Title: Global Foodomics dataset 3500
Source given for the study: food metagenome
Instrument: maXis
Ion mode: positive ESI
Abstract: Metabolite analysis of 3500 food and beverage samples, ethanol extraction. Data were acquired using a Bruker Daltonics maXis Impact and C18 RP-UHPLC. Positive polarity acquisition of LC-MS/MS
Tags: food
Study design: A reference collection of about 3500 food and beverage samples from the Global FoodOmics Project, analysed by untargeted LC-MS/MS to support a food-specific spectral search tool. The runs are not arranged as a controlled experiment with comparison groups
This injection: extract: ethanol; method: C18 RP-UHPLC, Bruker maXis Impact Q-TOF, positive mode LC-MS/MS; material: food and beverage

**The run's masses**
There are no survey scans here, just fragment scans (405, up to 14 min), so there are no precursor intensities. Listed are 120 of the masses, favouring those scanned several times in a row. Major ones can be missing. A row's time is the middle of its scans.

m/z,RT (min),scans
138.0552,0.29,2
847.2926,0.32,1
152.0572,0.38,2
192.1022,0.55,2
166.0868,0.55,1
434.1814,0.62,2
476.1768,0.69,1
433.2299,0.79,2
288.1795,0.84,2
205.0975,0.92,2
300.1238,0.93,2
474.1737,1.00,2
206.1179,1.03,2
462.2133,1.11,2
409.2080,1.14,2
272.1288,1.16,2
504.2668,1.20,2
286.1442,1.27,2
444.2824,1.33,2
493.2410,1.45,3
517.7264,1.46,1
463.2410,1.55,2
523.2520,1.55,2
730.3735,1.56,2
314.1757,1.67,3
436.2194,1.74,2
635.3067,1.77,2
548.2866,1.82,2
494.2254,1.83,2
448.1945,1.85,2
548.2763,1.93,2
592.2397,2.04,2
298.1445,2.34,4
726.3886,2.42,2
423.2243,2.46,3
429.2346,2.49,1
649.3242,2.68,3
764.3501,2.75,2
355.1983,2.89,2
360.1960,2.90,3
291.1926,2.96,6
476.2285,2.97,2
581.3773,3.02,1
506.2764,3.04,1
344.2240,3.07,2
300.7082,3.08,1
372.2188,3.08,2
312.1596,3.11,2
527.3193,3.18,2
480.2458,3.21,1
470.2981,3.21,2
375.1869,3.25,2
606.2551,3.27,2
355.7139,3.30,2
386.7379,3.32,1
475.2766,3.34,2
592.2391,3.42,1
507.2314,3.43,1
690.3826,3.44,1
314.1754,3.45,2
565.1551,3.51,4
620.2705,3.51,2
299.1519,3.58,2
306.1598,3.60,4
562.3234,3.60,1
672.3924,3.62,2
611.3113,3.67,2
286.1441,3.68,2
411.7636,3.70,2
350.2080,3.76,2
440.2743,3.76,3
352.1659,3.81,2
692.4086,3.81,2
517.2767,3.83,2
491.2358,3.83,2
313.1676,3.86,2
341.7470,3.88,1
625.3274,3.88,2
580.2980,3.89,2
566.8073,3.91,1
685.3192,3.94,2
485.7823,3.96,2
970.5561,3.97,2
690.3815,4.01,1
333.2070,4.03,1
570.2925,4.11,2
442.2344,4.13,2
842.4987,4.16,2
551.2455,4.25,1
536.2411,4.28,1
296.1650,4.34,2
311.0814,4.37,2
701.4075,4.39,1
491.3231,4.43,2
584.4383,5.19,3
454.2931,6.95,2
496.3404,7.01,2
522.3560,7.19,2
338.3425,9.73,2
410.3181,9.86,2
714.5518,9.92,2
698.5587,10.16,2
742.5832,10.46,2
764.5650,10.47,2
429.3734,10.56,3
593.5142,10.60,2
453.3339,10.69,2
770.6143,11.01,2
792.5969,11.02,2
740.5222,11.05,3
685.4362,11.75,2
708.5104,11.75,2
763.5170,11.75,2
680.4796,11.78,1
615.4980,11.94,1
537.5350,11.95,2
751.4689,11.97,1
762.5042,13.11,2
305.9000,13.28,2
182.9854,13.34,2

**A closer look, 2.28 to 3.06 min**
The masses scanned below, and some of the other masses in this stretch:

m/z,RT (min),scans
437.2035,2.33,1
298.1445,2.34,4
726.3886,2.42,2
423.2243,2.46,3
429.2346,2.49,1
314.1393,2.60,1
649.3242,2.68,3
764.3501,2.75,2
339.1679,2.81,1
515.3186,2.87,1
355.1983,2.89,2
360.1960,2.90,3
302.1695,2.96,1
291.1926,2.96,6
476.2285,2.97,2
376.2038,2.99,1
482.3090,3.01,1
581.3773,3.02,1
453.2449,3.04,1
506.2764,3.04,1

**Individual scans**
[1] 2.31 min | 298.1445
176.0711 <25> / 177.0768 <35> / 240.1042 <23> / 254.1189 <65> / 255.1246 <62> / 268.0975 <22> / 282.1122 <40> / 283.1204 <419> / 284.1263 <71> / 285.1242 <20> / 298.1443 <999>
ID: Peaks explained: 282.1122 C17H16NO3+, 268.0975 C16H14NO3+, 254.1189 C16H16NO2+, 176.0711 C10H10NO2+. Ion C18H20NO3+, likely [M+H]+ of C18H19NO3; structure open.
Candidates for C18H20NO3 [M]+, with the chance of each: 0.18 COc1cc2c(cc1O)C(Cc1ccc(O)cc1)=[N+](C)CC2 | 0.08 COc1cc2c(cc1O)CC[N+](C)=C2Cc1ccc(O)cc1 | 0.74 something else

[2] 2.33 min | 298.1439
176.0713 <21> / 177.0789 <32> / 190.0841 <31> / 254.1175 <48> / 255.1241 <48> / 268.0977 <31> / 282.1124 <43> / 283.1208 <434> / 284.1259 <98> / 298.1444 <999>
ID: Fragments: 282.1124 C17H16NO3+, 268.0977 C16H14NO3+, 254.1175 C16H16NO2+, 176.0713 C10H10NO2+. Ion C18H20NO3+, likely [M+H]+ of C18H19NO3; structure open.
Candidates for C18H20NO3 [M]+, with the chance of each: 0.18 COc1cc2c(cc1O)C(Cc1ccc(O)cc1)=[N+](C)CC2 | 0.08 COc1cc2c(cc1O)CC[N+](C)=C2Cc1ccc(O)cc1 | 0.74 something else

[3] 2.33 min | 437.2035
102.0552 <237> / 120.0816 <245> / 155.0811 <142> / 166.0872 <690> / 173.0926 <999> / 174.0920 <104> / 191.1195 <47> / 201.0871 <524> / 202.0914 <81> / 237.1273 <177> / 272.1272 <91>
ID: Fragments: 201.0871 C8H13N2O4+, 173.0926 C7H13N2O3+, 166.0872 C9H12NO2+, 120.0816 C8H10N+. Ion C20H29N4O7+, likely [M+H]+ of C20H28N4O7; structure open.

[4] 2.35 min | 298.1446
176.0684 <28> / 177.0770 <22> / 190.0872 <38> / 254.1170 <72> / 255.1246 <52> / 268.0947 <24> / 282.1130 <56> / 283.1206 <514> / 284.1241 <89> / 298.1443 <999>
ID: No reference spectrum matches. Formula candidates: C18H20NO3+ 0.81. The first would be C18H19NO3 as [M+H]+. If C18H20NO3+: assigned product ions: 282.1130 C17H16NO3+, 190.0872 C11H12NO2+.

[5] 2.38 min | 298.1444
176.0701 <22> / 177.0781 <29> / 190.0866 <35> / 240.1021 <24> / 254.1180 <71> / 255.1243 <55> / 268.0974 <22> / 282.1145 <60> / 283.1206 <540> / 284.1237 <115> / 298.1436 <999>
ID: Fragments: 282.1145 C17H16NO3+, 254.1180 C16H16NO2+. Ion C18H20NO3+, likely [M+H]+ of C18H19NO3; structure open.
Candidates for C18H20NO3 [M]+, with the chance of each: 0.18 COc1cc2c(cc1O)C(Cc1ccc(O)cc1)=[N+](C)CC2 | 0.08 COc1cc2c(cc1O)CC[N+](C)=C2Cc1ccc(O)cc1 | 0.74 something else

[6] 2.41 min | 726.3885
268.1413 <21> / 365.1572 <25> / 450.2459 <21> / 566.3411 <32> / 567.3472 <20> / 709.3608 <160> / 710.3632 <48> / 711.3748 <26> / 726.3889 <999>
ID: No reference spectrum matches. Formula candidates: C41H60NO6S2+ 0.12.

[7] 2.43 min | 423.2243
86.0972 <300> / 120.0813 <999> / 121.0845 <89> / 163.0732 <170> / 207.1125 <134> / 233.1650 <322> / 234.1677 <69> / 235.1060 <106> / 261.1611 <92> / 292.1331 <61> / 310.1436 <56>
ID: Assigned product ions: 233.1650 C14H21N2O+, 120.0813 C8H10N+, 86.0972 C5H12N+. Ion C20H31N4O6+, likely [M+H]+ of C20H30N4O6; structure open.
Candidates for C20H30N4O6 [M+H]+, with the chance of each: 0.18 CCC(C)C(NC(=O)C(N)Cc1ccccc1)C(=O)NC(CO)C(=O)NCC(=O)O (in silico) | 0.82 something else

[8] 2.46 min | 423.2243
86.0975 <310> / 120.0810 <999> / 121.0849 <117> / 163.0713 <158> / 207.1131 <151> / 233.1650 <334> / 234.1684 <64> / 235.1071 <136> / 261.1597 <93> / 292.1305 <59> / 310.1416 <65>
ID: Assigned product ions: 261.1597 C15H21N2O2+, 233.1650 C14H21N2O+, 207.1131 C11H15N2O2+, 163.0713 C5H11N2O4+, 120.0810 C8H10N+, 86.0975 C5H12N+. Ion C20H31N4O6+, likely [M+H]+ of C20H30N4O6; structure open.
Candidates for C20H30N4O6 [M+H]+, with the chance of each: 0.18 CCC(C)C(NC(=O)C(N)Cc1ccccc1)C(=O)NC(CO)C(=O)NCC(=O)O (in silico) | 0.82 something else

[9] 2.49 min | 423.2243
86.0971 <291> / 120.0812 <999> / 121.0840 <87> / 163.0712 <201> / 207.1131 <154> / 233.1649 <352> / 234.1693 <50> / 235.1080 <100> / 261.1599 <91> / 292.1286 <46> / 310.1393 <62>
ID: Peaks explained: 233.1649 C14H21N2O+, 120.0812 C8H10N+. Ion C20H31N4O6+, likely [M+H]+ of C20H30N4O6; structure open.
Candidates for C20H30N4O6 [M+H]+, with the chance of each: 0.18 CCC(C)C(NC(=O)C(N)Cc1ccccc1)C(=O)NC(CO)C(=O)NCC(=O)O (in silico) | 0.82 something else

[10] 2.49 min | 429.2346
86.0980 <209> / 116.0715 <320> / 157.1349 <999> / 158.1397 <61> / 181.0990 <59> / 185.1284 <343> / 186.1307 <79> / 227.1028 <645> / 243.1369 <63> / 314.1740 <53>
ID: Peaks explained: 227.1028 C10H15N2O4+, 185.1284 C9H17N2O2+, 157.1349 C8H17N2O+, 116.0715 C5H10NO2+. Ion formula probably C19H33N4O7+.

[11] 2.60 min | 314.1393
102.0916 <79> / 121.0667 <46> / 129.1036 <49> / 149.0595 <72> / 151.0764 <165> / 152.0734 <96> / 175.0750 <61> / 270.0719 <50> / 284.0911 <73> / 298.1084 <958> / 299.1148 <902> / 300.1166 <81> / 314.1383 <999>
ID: Fragments: 298.1084 C17H16NO4+, 151.0764 C9H11O2+, 102.0916 C5H12NO+. Ion C18H20NO4+, likely [M+H]+ of C18H19NO4; structure open.

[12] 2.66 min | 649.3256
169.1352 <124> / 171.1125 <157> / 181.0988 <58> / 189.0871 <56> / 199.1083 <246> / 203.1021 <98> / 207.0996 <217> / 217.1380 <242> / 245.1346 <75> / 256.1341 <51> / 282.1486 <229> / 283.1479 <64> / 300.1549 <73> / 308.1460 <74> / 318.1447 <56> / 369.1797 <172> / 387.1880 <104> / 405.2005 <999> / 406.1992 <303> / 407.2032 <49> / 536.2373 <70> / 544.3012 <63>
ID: Fragment formulas: 544.3012 C31H36F2N7+, 308.1460 C20H19FNO+, 282.1486 C11H17FN7O+, 245.1346 C16H18FO+, 217.1380 C10H21N2OS+, 203.1021 C9H16FN2S+. C34H43F2N8OS+ fits the precursor's mass; [M+H]+ of C34H42F2N8OS. Structure not assigned.

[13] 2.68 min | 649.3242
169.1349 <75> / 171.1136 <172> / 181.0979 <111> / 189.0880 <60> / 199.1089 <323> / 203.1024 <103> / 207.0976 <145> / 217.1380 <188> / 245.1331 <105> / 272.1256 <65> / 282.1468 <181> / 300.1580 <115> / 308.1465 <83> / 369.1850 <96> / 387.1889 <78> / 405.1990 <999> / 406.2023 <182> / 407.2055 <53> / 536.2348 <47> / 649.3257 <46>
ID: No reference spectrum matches. No confident formula. By mass alone: 171.1136 C8H15N2O2+, 169.1349 C9H17N2O+.

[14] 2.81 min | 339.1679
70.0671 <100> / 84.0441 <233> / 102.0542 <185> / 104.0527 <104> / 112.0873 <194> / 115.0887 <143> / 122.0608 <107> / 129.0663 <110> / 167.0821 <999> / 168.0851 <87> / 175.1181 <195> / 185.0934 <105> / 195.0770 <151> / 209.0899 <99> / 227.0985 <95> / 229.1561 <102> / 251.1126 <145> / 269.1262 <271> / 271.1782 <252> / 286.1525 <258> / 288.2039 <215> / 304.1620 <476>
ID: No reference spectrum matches. No confident formula. By mass alone: 167.0821 C8H11N2O2+, 129.0663 C5H9N2O2+, 122.0608 C7H8NO+, 112.0873 C5H10N3+, 84.0441 C4H6NO+. Commonly read as 84.0441 (glutamate or glutamine fragment), though other structures fit.

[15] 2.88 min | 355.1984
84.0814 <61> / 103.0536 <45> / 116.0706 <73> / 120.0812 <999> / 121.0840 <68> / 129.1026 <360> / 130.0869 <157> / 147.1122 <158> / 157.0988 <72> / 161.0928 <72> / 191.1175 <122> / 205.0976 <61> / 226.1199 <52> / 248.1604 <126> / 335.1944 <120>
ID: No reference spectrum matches. Formula candidates: C16H27N4O5+ 0.14. By mass alone: 161.0928 C6H13N2O3+, 130.0869 C6H12NO2+, 129.1026 C6H13N2O+, 120.0812 C8H10N+, 116.0706 C5H10NO2+. Commonly read as 120.0812 (phenylalanine immonium), though other structures fit.

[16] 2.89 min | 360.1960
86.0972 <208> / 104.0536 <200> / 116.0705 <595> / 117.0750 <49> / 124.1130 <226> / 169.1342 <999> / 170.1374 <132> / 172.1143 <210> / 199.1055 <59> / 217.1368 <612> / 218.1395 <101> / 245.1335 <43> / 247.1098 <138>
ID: Assigned product ions: 217.1368 C10H21N2OS+, 169.1342 C9H17N2O+. Ion C16H30N3O4S+, likely [M+H]+ of C16H29N3O4S; structure open.
Candidates for C16H29N3O4S [M+H]+, with the chance of each: 0.13 Leu-Met-Pro, CSCCC(NC(=O)C(N)CC(C)C)C(=O)N1CCCC1C(=O)O | 0.87 something else

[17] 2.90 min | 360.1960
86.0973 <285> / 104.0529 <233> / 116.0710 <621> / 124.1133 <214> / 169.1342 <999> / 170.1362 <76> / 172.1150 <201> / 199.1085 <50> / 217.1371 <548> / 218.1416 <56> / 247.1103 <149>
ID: Fragments: 217.1371 C10H21N2OS+, 169.1342 C9H17N2O+, 124.1133 C8H14N+, 116.0710 C5H10NO2+, 104.0529 C4H10NS+, 86.0973 C5H12N+. Ion C16H30N3O4S+, likely [M+H]+ of C16H29N3O4S; structure open. Likely class: Carboxylic acids and derivatives.
Candidates for C16H29N3O4S [M+H]+, with the chance of each: 0.13 Leu-Met-Pro, CSCCC(NC(=O)C(N)CC(C)C)C(=O)N1CCCC1C(=O)O | 0.87 something else

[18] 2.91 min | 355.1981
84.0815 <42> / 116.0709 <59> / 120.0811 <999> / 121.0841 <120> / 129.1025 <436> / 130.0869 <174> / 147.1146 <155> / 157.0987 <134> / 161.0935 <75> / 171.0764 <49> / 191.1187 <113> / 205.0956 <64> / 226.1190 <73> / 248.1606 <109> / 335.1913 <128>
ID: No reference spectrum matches. Formula candidates: C16H27N4O5+ 0.09. Losses from the precursor: HF to 335.1913. By mass alone: 130.0869 C6H12NO2+, 129.1025 C6H13N2O+, 120.0811 C8H10N+, 116.0709 C5H10NO2+. Commonly read as 120.0811 (phenylalanine immonium), though other structures fit.

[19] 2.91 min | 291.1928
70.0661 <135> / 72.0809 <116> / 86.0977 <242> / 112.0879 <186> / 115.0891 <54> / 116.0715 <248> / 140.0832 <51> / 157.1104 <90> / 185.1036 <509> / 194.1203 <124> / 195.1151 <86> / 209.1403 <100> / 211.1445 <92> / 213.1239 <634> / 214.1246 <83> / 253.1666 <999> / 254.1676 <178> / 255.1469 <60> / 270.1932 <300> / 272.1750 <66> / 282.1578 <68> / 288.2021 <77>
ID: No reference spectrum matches. No confident formula. By mass alone: 116.0715 C5H10NO2+, 72.0809 C4H10N+.

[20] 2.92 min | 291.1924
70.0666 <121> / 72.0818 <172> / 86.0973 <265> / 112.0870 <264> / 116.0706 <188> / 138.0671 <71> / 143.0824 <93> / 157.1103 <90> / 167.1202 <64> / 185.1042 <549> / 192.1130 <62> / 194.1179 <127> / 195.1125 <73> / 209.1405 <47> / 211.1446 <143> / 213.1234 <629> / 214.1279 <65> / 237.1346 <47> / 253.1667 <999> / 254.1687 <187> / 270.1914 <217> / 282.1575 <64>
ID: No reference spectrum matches. No confident formula. By mass alone: 143.0824 C6H11N2O2+, 116.0706 C5H10NO2+, 112.0870 C5H10N3+, 86.0973 C5H12N+, 72.0818 C4H10N+. Commonly read as 86.0973 (leucine or isoleucine immonium), though other structures fit.

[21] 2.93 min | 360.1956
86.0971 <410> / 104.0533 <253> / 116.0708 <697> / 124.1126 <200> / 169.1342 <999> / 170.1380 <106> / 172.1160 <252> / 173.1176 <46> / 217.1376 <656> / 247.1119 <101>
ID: Fragment formulas: 217.1376 C10H21N2OS+, 169.1342 C9H17N2O+, 116.0708 C5H10NO2+. Ion C16H30N3O4S+, likely [M+H]+ of C16H29N3O4S; structure open. Likely class: Carboxylic acids and derivatives.
Candidates for C16H29N3O4S [M+H]+, with the chance of each: 0.13 Leu-Met-Pro, CSCCC(NC(=O)C(N)CC(C)C)C(=O)N1CCCC1C(=O)O | 0.87 something else

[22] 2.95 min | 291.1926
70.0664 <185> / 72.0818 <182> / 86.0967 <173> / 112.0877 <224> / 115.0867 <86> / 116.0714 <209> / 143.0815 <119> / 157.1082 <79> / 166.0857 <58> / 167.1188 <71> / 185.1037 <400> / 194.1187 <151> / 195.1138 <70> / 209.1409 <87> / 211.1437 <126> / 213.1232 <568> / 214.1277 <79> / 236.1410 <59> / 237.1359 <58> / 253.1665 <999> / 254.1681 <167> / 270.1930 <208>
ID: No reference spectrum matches. No confident formula. By mass alone: 157.1082 C6H13N4O+, 143.0815 C6H11N2O2+, 116.0714 C5H10NO2+, 115.0867 C5H11N2O+, 86.0967 C5H12N+. Commonly read as 86.0967 (leucine or isoleucine immonium), though other structures fit.

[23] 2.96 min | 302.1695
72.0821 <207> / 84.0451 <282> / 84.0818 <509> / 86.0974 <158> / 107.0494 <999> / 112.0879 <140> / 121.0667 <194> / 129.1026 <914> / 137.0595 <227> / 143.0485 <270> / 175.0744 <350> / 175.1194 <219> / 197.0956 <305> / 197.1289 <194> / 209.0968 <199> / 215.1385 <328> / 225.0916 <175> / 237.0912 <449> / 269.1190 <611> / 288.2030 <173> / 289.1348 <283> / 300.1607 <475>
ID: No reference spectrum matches. No confident formula. By mass alone: 129.1026 C6H13N2O+, 107.0494 C7H7O+, 86.0974 C5H12N+, 84.0818 C5H10N+, 84.0451 C4H6NO+. Commonly read as 86.0974 (leucine or isoleucine immonium), 84.0818 (lysine or pipecolate immonium), 84.0451 (glutamate or glutamine fragment), though other structures fit.

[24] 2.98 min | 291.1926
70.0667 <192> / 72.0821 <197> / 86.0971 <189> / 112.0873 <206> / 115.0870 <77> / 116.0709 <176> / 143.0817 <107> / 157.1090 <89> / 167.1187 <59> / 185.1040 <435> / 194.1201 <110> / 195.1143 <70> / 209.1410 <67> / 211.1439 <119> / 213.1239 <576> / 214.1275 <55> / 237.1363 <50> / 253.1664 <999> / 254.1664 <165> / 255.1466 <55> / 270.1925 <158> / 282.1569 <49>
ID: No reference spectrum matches. No confident formula. By mass alone: 157.1090 C6H13N4O+, 143.0817 C6H11N2O2+, 116.0709 C5H10NO2+, 112.0873 C5H10N3+, 86.0971 C5H12N+. Commonly read as 86.0971 (leucine or isoleucine immonium), though other structures fit.

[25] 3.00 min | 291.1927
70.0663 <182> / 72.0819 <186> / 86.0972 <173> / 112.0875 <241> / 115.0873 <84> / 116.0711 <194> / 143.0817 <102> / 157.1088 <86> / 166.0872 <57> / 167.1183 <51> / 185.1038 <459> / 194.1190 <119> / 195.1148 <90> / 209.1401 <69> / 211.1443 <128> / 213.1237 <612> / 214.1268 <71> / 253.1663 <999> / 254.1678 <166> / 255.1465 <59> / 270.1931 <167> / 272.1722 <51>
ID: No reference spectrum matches. No confident formula. By mass alone: 157.1088 C6H13N4O+, 143.0817 C6H11N2O2+, 116.0711 C5H10NO2+, 112.0875 C5H10N3+, 86.0972 C5H12N+. Commonly read as 86.0972 (leucine or isoleucine immonium), though other structures fit.

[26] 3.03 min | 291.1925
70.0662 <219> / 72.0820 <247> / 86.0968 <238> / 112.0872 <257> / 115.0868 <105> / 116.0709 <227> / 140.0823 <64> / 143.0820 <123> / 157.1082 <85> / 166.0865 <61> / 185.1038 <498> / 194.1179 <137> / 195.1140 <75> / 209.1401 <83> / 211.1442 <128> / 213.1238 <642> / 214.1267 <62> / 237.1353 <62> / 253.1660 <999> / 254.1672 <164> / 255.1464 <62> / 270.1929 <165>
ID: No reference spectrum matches. No confident formula. By mass alone: 143.0820 C6H11N2O2+, 116.0709 C5H10NO2+, 115.0868 C5H11N2O+, 112.0872 C5H10N3+, 86.0968 C5H12N+. Commonly read as 86.0968 (leucine or isoleucine immonium), though other structures fit.

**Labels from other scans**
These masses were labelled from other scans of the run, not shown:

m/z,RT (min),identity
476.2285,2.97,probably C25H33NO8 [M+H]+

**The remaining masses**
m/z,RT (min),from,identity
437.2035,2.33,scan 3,probably C20H28N4O7 [M+H]+
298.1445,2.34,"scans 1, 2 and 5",probably C18H19NO3 [M+H]+
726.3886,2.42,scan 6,unassigned
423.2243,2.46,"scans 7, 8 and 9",probably C20H30N4O6 [M+H]+
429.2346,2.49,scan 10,tentatively C19H33N4O7+
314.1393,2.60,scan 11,probably C18H19NO4 [M+H]+
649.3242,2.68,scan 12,probably C34H42F2N8OS [M+H]+
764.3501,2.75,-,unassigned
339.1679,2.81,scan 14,unassigned
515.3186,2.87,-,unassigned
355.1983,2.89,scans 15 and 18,unassigned
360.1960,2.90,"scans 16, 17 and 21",probably C16H29N3O4S [M+H]+
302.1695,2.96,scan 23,unassigned
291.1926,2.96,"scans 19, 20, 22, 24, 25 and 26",unassigned
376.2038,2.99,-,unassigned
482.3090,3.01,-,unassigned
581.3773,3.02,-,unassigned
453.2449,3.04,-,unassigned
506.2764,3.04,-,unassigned